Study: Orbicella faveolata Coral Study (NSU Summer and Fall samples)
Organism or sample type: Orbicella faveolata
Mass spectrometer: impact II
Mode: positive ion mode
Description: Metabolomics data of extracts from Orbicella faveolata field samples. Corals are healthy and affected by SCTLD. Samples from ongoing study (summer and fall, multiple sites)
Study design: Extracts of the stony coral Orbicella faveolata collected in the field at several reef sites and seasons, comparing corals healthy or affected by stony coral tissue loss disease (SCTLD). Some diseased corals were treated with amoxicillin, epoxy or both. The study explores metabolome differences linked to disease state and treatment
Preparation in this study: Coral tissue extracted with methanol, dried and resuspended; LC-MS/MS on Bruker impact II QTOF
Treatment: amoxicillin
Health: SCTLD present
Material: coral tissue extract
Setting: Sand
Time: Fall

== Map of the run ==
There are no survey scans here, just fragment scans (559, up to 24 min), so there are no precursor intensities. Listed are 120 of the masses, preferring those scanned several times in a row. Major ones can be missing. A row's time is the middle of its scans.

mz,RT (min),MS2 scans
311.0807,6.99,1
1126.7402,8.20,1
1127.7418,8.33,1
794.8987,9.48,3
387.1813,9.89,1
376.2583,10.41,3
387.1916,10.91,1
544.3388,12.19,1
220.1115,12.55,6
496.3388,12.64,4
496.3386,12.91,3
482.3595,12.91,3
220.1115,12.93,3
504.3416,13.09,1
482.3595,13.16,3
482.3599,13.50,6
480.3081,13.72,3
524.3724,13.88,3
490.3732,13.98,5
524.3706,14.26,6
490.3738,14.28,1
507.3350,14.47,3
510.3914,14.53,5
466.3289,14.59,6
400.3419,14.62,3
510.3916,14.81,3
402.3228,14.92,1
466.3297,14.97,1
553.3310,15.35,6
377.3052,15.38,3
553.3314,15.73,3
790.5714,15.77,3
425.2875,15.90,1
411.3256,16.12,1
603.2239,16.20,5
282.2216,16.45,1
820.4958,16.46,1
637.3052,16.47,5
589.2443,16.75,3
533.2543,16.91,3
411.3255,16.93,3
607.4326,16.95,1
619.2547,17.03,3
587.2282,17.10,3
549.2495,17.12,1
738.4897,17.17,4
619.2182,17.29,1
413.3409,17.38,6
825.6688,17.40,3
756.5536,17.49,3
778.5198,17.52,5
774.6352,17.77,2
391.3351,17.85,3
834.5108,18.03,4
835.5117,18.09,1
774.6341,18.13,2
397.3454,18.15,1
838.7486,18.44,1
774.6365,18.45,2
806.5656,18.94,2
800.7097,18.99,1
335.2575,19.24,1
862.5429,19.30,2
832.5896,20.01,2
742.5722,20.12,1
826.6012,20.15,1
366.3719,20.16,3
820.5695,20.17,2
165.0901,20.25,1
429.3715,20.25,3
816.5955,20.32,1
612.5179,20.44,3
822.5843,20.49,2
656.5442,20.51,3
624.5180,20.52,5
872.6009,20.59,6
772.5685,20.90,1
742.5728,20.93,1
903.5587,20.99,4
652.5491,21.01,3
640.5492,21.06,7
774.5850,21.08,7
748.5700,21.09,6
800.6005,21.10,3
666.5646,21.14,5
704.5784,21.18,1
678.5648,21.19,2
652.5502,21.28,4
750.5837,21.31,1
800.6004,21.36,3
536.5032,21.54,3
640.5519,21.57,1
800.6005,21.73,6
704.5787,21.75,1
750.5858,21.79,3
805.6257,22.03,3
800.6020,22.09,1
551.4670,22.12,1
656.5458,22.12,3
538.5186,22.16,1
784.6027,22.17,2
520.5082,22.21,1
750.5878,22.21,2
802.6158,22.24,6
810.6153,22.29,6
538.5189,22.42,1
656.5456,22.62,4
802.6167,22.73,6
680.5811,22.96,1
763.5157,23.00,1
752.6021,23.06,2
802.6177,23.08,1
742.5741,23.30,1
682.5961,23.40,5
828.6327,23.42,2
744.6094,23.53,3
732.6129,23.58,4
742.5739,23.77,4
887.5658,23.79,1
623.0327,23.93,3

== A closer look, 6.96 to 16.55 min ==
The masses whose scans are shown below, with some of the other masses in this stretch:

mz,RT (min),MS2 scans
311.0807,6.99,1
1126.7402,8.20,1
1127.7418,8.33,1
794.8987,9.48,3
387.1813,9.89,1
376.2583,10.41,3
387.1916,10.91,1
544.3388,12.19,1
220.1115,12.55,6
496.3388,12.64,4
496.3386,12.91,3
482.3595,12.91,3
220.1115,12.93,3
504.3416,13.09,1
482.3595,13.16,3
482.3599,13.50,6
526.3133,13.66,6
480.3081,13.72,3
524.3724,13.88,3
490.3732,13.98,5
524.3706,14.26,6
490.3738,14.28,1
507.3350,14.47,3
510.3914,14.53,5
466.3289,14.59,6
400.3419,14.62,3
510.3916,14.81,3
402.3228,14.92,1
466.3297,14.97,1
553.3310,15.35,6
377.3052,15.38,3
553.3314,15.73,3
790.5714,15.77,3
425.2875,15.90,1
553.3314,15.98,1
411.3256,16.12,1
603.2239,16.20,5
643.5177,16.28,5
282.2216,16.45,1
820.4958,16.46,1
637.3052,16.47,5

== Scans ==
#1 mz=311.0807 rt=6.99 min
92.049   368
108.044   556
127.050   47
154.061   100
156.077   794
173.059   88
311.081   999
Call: Level 2: Sulfadimethoxine | C12H14N4O4S | [M+H]+ | COc1cc(NS(=O)(=O)c2ccc(N)cc2)nc(OC)n1.
Assigned peaks: 92.049 = C6H6N+ (piece *c1ccc(N)cc1); 108.044 = C6H6NO+; 127.050 = C5H7N2O2+; 154.061 = C6H8N3O2+ (piece *Nc1cc(OC)nc(OC)n1); 156.077 = C6H10N3O2+ (piece *Nc1cc(OC)nc(OC)n1); 311.081 = precursor

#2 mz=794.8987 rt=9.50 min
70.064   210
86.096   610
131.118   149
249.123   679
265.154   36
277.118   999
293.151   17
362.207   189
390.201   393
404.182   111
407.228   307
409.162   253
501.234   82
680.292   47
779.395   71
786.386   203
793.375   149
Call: Small ions: 86.096 C5H12N+, 70.064 C4H8N+.

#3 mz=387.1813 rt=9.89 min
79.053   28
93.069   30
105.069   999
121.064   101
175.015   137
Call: The ion is C22H27O6+. Estimated probability 0.98.
Chance of each structure for C22H26O6 [M+H]+: 0.41 Cc1ccc(C2OC3COC(c4ccc(C)cc4)OC3C(C(O)CO)O2)cc1; 0.04 Cc1ccc(Cc2cc3c(cc2C)COC32OC(CO)C(O)C(O)C2O)cc1; 0.55 something else
Assigned peaks: 105.069 = C8H9+; 121.064 = C8H9O+

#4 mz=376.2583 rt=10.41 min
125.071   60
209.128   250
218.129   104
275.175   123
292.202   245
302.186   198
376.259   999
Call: [M+H]+ of C21H33N3O3; best candidate, uncertain: CC(C)(C)C(=O)Nc1cc(NC(=O)C(C)(C)C)cc(NC(=O)C(C)(C)C)c1. Estimated probability 0.68. Likely class: Benzene and substituted derivatives.
Chance of each structure for C21H33N3O3 [M+H]+: 0.68 CC(C)(C)C(=O)Nc1cc(NC(=O)C(C)(C)C)cc(NC(=O)C(C)(C)C)c1; 0.32 something else
Assigned peaks: 125.071 = C6H9N2O+; 209.128 = C11H17N2O2+; 218.129 = C12H16N3O+; 275.175 = C16H23N2O2+; 292.202 = C16H26N3O2+ loss of C5H8O; 302.186 = C17H24N3O2+ loss of C4H10O; 376.259 = precursor

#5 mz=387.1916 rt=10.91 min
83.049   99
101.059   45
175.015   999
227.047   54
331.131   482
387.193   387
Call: Best ion formula, uncertain: C21H27N2O5+. This scan alone may not settle the call.

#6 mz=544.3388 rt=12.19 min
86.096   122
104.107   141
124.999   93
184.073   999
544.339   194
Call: Likely the lipid LPC 20:4 (C28H50NO7P, [M+H]+). Estimated probability 0.88.
Assigned peaks: 86.096 = C5H12N+; 104.107 = C5H14NO+; 124.999 = C2H6O4P+; 544.339 = precursor

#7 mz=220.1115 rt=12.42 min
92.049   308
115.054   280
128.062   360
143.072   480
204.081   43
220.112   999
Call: [M+H]+ of C16H13N, probably N-phenyl-2H-naphthalen-1-imine, C1=Cc2ccccc2C(=Nc2ccccc2)C1. Estimated probability 0.72. Likely class: Naphthalenes.
Chance of each structure for C16H13N [M+H]+: 0.72 N-phenyl-2H-naphthalen-1-imine, C1=Cc2ccccc2C(=Nc2ccccc2)C1; 0.06 N-phenyl-1H-naphthalen-2-imine, C1=Cc2ccccc2CC1=Nc1ccccc1; 0.22 something else
Assigned peaks: 92.049 = C6H6N+; 115.054 = C9H7+; 128.062 = C10H8+•; 143.072 = C10H9N+•; 204.081 = C15H10N+ loss of CH4; 220.112 = precursor

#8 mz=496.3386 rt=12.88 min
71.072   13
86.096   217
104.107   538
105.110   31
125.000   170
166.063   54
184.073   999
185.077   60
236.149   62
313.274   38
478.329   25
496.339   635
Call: [M+H]+ of LPC 16:0, C24H50NO7P (rule-based lipid annotation). The spectrum gives chain length, not branching or attachment site.
Assigned peaks: 86.096 = C5H12N+; 104.107 = C5H14NO+; 125.000 = C2H6O4P+; 166.063 = C5H13NO3P+; 496.339 = precursor

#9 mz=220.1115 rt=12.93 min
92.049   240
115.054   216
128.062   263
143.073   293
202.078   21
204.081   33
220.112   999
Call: [M+H]+ of C16H13N, probably N-phenyl-2H-naphthalen-1-imine, C1=Cc2ccccc2C(=Nc2ccccc2)C1. Estimated probability 0.72. Likely class: Naphthalenes.
Chance of each structure for C16H13N [M+H]+: 0.72 N-phenyl-2H-naphthalen-1-imine, C1=Cc2ccccc2C(=Nc2ccccc2)C1; 0.06 N-phenyl-1H-naphthalen-2-imine, C1=Cc2ccccc2CC1=Nc1ccccc1; 0.22 something else
Assigned peaks: 92.049 = C6H6N+; 115.054 = C9H7+; 128.062 = C10H8+•; 143.073 = C10H9N+•; 204.081 = C15H10N+ loss of CH4; 220.112 = precursor

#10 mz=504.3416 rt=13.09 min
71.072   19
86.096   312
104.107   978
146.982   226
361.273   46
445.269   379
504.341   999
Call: Tentatively the lipid LPC O-16:0 (C24H52NO6P, [M+Na]+). Estimated probability 0.64.
Assigned peaks: 86.096 = C5H12N+; 104.107 = C5H14NO+; 146.982 = C2H5NaO4P+; 445.269 = C21H43NaO6P+ loss of C3H9N; 504.341 = precursor

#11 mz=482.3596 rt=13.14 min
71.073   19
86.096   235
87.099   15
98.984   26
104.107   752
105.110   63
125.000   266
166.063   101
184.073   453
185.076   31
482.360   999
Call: Elutes with scan 10, and the two masses fit one molecule, C24H52NO6P, as [M+Na]+ there and [M+H]+ here. C24H52NO6P, seen as [M+H]+: LPC O-16:0. The spectrum gives chain length, not branching or attachment site. (ether lysophosphatidylcholine).
Assigned peaks: 86.096 = C5H12N+; 98.984 = H4O4P+; 104.107 = C5H14NO+; 125.000 = C2H6O4P+; 166.063 = C5H13NO3P+; 482.360 = precursor

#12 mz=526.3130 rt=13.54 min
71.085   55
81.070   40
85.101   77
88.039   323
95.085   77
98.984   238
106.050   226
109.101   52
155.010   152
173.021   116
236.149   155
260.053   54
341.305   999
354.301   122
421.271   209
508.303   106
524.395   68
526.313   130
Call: Tentatively the lipid LPS 18:0 (C24H48NO9P, [M+H]+). Estimated probability 0.68.
Assigned peaks: 71.085 = C5H11+; 85.101 = C6H13+; 88.039 = C3H6NO2+; 95.085 = C7H11+; 98.984 = H4O4P+; 106.050 = C3H8NO3+; 109.101 = C8H13+; 155.010 = C3H8O5P+; 173.021 = C3H10O6P+; 236.149 = C10H22NO5+; 260.053 = C6H15NO8P+; 341.305 = C21H41O3+; 354.301 = C21H40NO3+; 421.271 = C21H42O6P+; 508.303 = C24H47NO8P+ loss of H2O; 526.313 = precursor

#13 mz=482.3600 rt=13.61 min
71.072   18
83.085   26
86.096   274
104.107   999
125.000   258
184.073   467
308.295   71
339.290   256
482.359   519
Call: Likely the lipid LPC O-16:0 (C24H52NO6P, [M+H]+). Estimated probability 0.74.
Assigned peaks: 86.096 = C5H12N+; 104.107 = C5H14NO+; 125.000 = C2H6O4P+; 339.290 = C21H39O3+; 482.359 = precursor

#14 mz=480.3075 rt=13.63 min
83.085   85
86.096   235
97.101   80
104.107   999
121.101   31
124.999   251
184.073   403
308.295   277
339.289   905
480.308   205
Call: The ion is C23H47NO7P+. Estimated probability 1.00. Likely class: Glycerophospholipids.
Assigned peaks: 83.085 = C6H11+; 86.096 = C5H12N+; 97.101 = C7H13+; 104.107 = C5H14NO+; 124.999 = C2H6O4P+; 308.295 = C20H38NO+; 339.289 = C21H39O3+; 480.308 = precursor

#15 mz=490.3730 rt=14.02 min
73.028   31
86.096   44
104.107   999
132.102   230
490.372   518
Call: Likely LDGCC 16:0, CCCCCCCCCCCCCCCC(=O)OCC(O)COC(OCC[N+](C)(C)C)C(=O)[O-] or a close isomer (C26H51NO7, [M+H]+). Estimated probability 0.84.
Assigned peaks: 86.096 = C5H12N+; 104.107 = C5H14NO+; 132.102 = C6H14NO2+; 490.372 = precursor

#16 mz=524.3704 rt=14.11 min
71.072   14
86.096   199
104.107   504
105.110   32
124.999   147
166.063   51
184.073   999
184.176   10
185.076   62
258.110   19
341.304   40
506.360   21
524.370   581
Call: Lipid: LPC 18:0 (C26H54NO7P, [M+H]+). The spectrum gives chain length, not branching or attachment site.
Assigned peaks: 86.096 = C5H12N+; 104.107 = C5H14NO+; 124.999 = C2H6O4P+; 166.063 = C5H13NO3P+; 341.304 = C21H41O3+; 524.370 = precursor

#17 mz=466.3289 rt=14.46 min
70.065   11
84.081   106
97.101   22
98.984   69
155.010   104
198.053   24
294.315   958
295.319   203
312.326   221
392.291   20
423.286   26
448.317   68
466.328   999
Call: Ion C23H49NO6P+, likely [M+H]+ of C23H48NO6P; structure open. Estimated probability 0.97. Likely class: Glycerophospholipids.
Chance of each structure for C23H48NO6P [M+H]+: 0.09 CCCCCCCCC=CCCCCCCCCNCCOP(=O)(O)OCC(O)CO (in silico); 0.91 something else
Assigned peaks: 84.081 = C5H10N+; 98.984 = H4O4P+; 155.010 = C3H8O5P+; 294.315 = C20H40N+; 312.326 = C20H42NO+; 448.317 = C23H47NO5P+ loss of H2O; 466.328 = precursor

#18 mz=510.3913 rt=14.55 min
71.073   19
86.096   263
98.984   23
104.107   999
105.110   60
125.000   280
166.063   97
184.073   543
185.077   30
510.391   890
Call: LPC O-18:0, C26H56NO6P, [M+H]+ (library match).
Assigned peaks: 86.096 = C5H12N+; 98.984 = H4O4P+; 104.107 = C5H14NO+; 125.000 = C2H6O4P+; 166.063 = C5H13NO3P+; 510.391 = precursor

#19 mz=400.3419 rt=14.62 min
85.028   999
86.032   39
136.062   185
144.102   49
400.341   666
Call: The ion is C23H46NO4+. Estimated probability 1.00. Likely class: Fatty Acyls.
Assigned peaks: 85.028 = C4H5O2+; 144.102 = C7H14NO2+; 400.341 = precursor

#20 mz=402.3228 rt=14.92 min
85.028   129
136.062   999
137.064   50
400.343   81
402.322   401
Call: Ion C23H40N5O+, likely [M+H]+ of C23H39N5O; structure open. Estimated probability 0.98.
Chance of each structure for C23H39N5O [M+H]+: 0.20 CCCCCCCCCCCCCCCCCC(=O)Nc1ncnc2nc[nH]c12 (in silico); 0.80 something else
Assigned peaks: 136.062 = C5H6N5+; 402.322 = precursor

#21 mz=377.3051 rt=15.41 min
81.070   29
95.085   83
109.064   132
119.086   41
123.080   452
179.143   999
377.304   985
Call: Ion C24H41O3+, likely [M+H]+ of C24H40O3; structure open. Estimated probability 0.83.
Chance of each structure for C24H40O3 [M+H]+: 0.14 CCCCCc1oc(C=CCCCCCCCCCCC(=O)O)c(C)c1C (in silico); 0.86 something else
Assigned peaks: 95.085 = C7H11+; 109.064 = C7H9O+; 119.086 = C9H11+; 123.080 = C8H11O+; 179.143 = C12H19O+; 377.304 = precursor

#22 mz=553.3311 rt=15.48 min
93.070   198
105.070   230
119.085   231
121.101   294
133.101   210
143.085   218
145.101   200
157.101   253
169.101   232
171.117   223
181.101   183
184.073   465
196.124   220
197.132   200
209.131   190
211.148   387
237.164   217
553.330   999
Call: Ranked ion formulas (unconfirmed): C37H45O4+ 0.51. Top candidate: [M+H]+ of C37H44O4. If C37H45O4+: assigned ions: 237.164 C18H21+, 211.148 C16H19+, 209.131 C16H17+, 197.132 C15H17+, 181.101 C14H13+, 171.117 C13H15+, 169.101 C13H13+, 157.101 C12H13+, 145.101 C11H13+, 143.085 C11H11+, 133.101 C10H13+, 121.101 C9H13+, 119.085 C9H11+, 105.070 C8H9+, 93.070 C7H9+.

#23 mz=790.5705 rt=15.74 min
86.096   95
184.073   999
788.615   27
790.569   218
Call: Best ion formula, uncertain: C46H81NO7P+. Estimated probability 0.85.
Assigned peaks: 86.096 = C5H12N+; 790.569 = precursor

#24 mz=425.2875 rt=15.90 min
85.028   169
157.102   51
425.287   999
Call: Best ion formula, uncertain: C22H42NaO6+. This ion alone may not settle the call. Estimated probability 0.66.
Assigned peaks: 85.028 = C4H5O2+; 425.287 = precursor

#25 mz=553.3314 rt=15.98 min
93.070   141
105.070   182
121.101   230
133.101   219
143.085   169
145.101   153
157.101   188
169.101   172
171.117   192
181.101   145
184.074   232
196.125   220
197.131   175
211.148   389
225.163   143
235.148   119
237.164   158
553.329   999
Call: Small ions: 171.117 C13H15+, 169.101 C13H13+, 157.101 C12H13+, 145.101 C11H13+, 143.085 C11H11+, 133.101 C10H13+, 121.101 C9H13+, 105.070 C8H9+, 93.070 C7H9+. Ranked ion formulas (unconfirmed): C37H45O4+ 0.16.

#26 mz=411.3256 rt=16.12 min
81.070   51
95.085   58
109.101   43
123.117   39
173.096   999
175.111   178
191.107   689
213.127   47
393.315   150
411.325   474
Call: The ion is C28H43O2+. Estimated probability 1.00.
Assigned peaks: 81.070 = C6H9+; 95.085 = C7H11+; 109.101 = C8H13+; 173.096 = C12H13O+; 175.111 = C12H15O+; 191.107 = C12H15O2+; 213.127 = C15H17O+; 393.315 = C28H41O+ loss of H2O; 411.325 = precursor

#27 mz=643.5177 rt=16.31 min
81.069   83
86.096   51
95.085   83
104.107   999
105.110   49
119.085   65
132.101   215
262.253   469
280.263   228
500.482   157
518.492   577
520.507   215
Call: Best ion formula, uncertain: C36H72N2O5P+. This scan alone may not settle the call. Estimated probability 0.85.
Assigned peaks: 81.069 = C6H9+; 86.096 = C5H12N+; 95.085 = C7H11+; 104.107 = C5H14NO+; 119.085 = C9H11+; 132.101 = C6H14NO2+; 262.253 = C18H32N+; 280.263 = C18H34NO+; 500.482 = C34H62NO+; 518.492 = C34H64NO2+; 520.507 = C34H66NO2+

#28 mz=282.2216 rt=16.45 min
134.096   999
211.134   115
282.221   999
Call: Ion C20H28N+, likely [M+H]+ of C20H27N; structure open. This scan alone may not settle the call. Estimated probability 0.84.
Assigned peaks: 134.096 = C9H12N+; 211.134 = C15H17N+•; 282.221 = precursor

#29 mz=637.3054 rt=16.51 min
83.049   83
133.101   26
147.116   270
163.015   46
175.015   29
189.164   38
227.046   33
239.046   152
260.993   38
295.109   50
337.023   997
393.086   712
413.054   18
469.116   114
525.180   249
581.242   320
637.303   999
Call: [M+H]+ of C33H50O8P2; best candidate, uncertain: CC(C)(C)c1ccc(OP2(=O)OCC3(CO2)COP(=O)(Oc2ccc(C(C)(C)C)cc2C(C)(C)C)OC3)c(C(C)(C)C)c1. Estimated probability 0.63.
Chance of each structure for C33H50O8P2 [M+H]+: 0.63 CC(C)(C)c1ccc(OP2(=O)OCC3(CO2)COP(=O)(Oc2ccc(C(C)(C)C)cc2C(C)(C)C)OC3)c(C(C)(C)C)c1; 0.37 something else
Assigned peaks: 83.049 = C5H7O+; 147.116 = C11H15+; 163.015 = C5H8O4P+; 239.046 = C11H12O4P+; 393.086 = C15H23O8P2+; 469.116 = C21H27O8P2+; 525.180 = C25H35O8P2+; 581.242 = C29H43O8P2+ loss of C4H8; 637.303 = precursor

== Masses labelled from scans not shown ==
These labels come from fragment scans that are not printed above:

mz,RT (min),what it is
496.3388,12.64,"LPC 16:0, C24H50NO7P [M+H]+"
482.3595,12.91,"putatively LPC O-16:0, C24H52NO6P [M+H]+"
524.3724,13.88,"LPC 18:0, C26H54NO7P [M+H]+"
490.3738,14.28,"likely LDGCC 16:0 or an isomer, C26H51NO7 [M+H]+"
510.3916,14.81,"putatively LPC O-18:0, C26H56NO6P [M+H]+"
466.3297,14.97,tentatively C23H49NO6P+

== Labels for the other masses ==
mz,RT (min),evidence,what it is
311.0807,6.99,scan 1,"putatively Sulfadimethoxine, C12H14N4O4S [M+H]+, often an added standard"
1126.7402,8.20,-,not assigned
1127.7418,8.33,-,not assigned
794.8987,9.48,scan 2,not assigned
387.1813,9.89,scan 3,C22H27O6+
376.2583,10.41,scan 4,"tentatively CC(C)(C)C(=O)Nc1cc(NC(=O)C(C)(C)C)cc(NC(=O)C(C)(C)C)c1, C21H33N3O3 [M+H]+, usually a lab contaminant"
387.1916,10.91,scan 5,tentatively C21H27N2O5+
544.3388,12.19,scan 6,"likely LPC 20:4, C28H50NO7P [M+H]+"
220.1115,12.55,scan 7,"likely N-phenyl-2H-naphthalen-1-imine, C16H13N [M+H]+"
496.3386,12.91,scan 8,"LPC 16:0, C24H50NO7P [M+H]+"
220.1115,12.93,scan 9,"likely N-phenyl-2H-naphthalen-1-imine, C16H13N [M+H]+"
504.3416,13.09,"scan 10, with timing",probably [M+Na]+ of the molecule that gives 482.3595 (putatively LPC O-16:0)
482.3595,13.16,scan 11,"putatively LPC O-16:0, C24H52NO6P [M+H]+"
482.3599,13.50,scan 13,"likely LPC O-16:0, C24H52NO6P [M+H]+"
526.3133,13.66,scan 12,"tentatively LPS 18:0, C24H48NO9P [M+H]+"
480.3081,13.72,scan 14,C23H47NO7P+
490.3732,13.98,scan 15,"likely LDGCC 16:0 or an isomer, C26H51NO7 [M+H]+"
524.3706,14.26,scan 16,"LPC 18:0, C26H54NO7P [M+H]+"
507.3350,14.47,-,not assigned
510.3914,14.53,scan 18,"putatively LPC O-18:0, C26H56NO6P [M+H]+"
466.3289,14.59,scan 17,probably C23H48NO6P [M+H]+
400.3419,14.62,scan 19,C23H46NO4+
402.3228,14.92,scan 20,probably C23H39N5O [M+H]+
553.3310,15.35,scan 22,not assigned
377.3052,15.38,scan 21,probably C24H40O3 [M+H]+
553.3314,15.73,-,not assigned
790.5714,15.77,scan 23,tentatively C46H81NO7P+
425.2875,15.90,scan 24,tentatively C22H42NaO6+
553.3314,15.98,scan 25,not assigned
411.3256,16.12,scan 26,C28H43O2+
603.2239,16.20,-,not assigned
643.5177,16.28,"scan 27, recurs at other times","tentatively C36H72N2O5P+ (perhaps background, or a peak's tail)"
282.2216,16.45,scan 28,probably C20H27N [M+H]+
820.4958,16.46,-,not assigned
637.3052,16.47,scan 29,"tentatively CC(C)(C)c1ccc(OP2(=O)OCC3(CO2)COP(=O)(Oc2ccc(C(C)(C)C)cc2C(C)(C)C)OC3)c(C(C)(C)C)c1, C33H50O8P2 [M+H]+, usually a lab contaminant"

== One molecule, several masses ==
- At 13.16 min, 2 masses probably come from one molecule, putatively LPC O-16:0 (C24H52NO6P): 482.3595 [M+H]+ and 504.3416 [M+Na]+.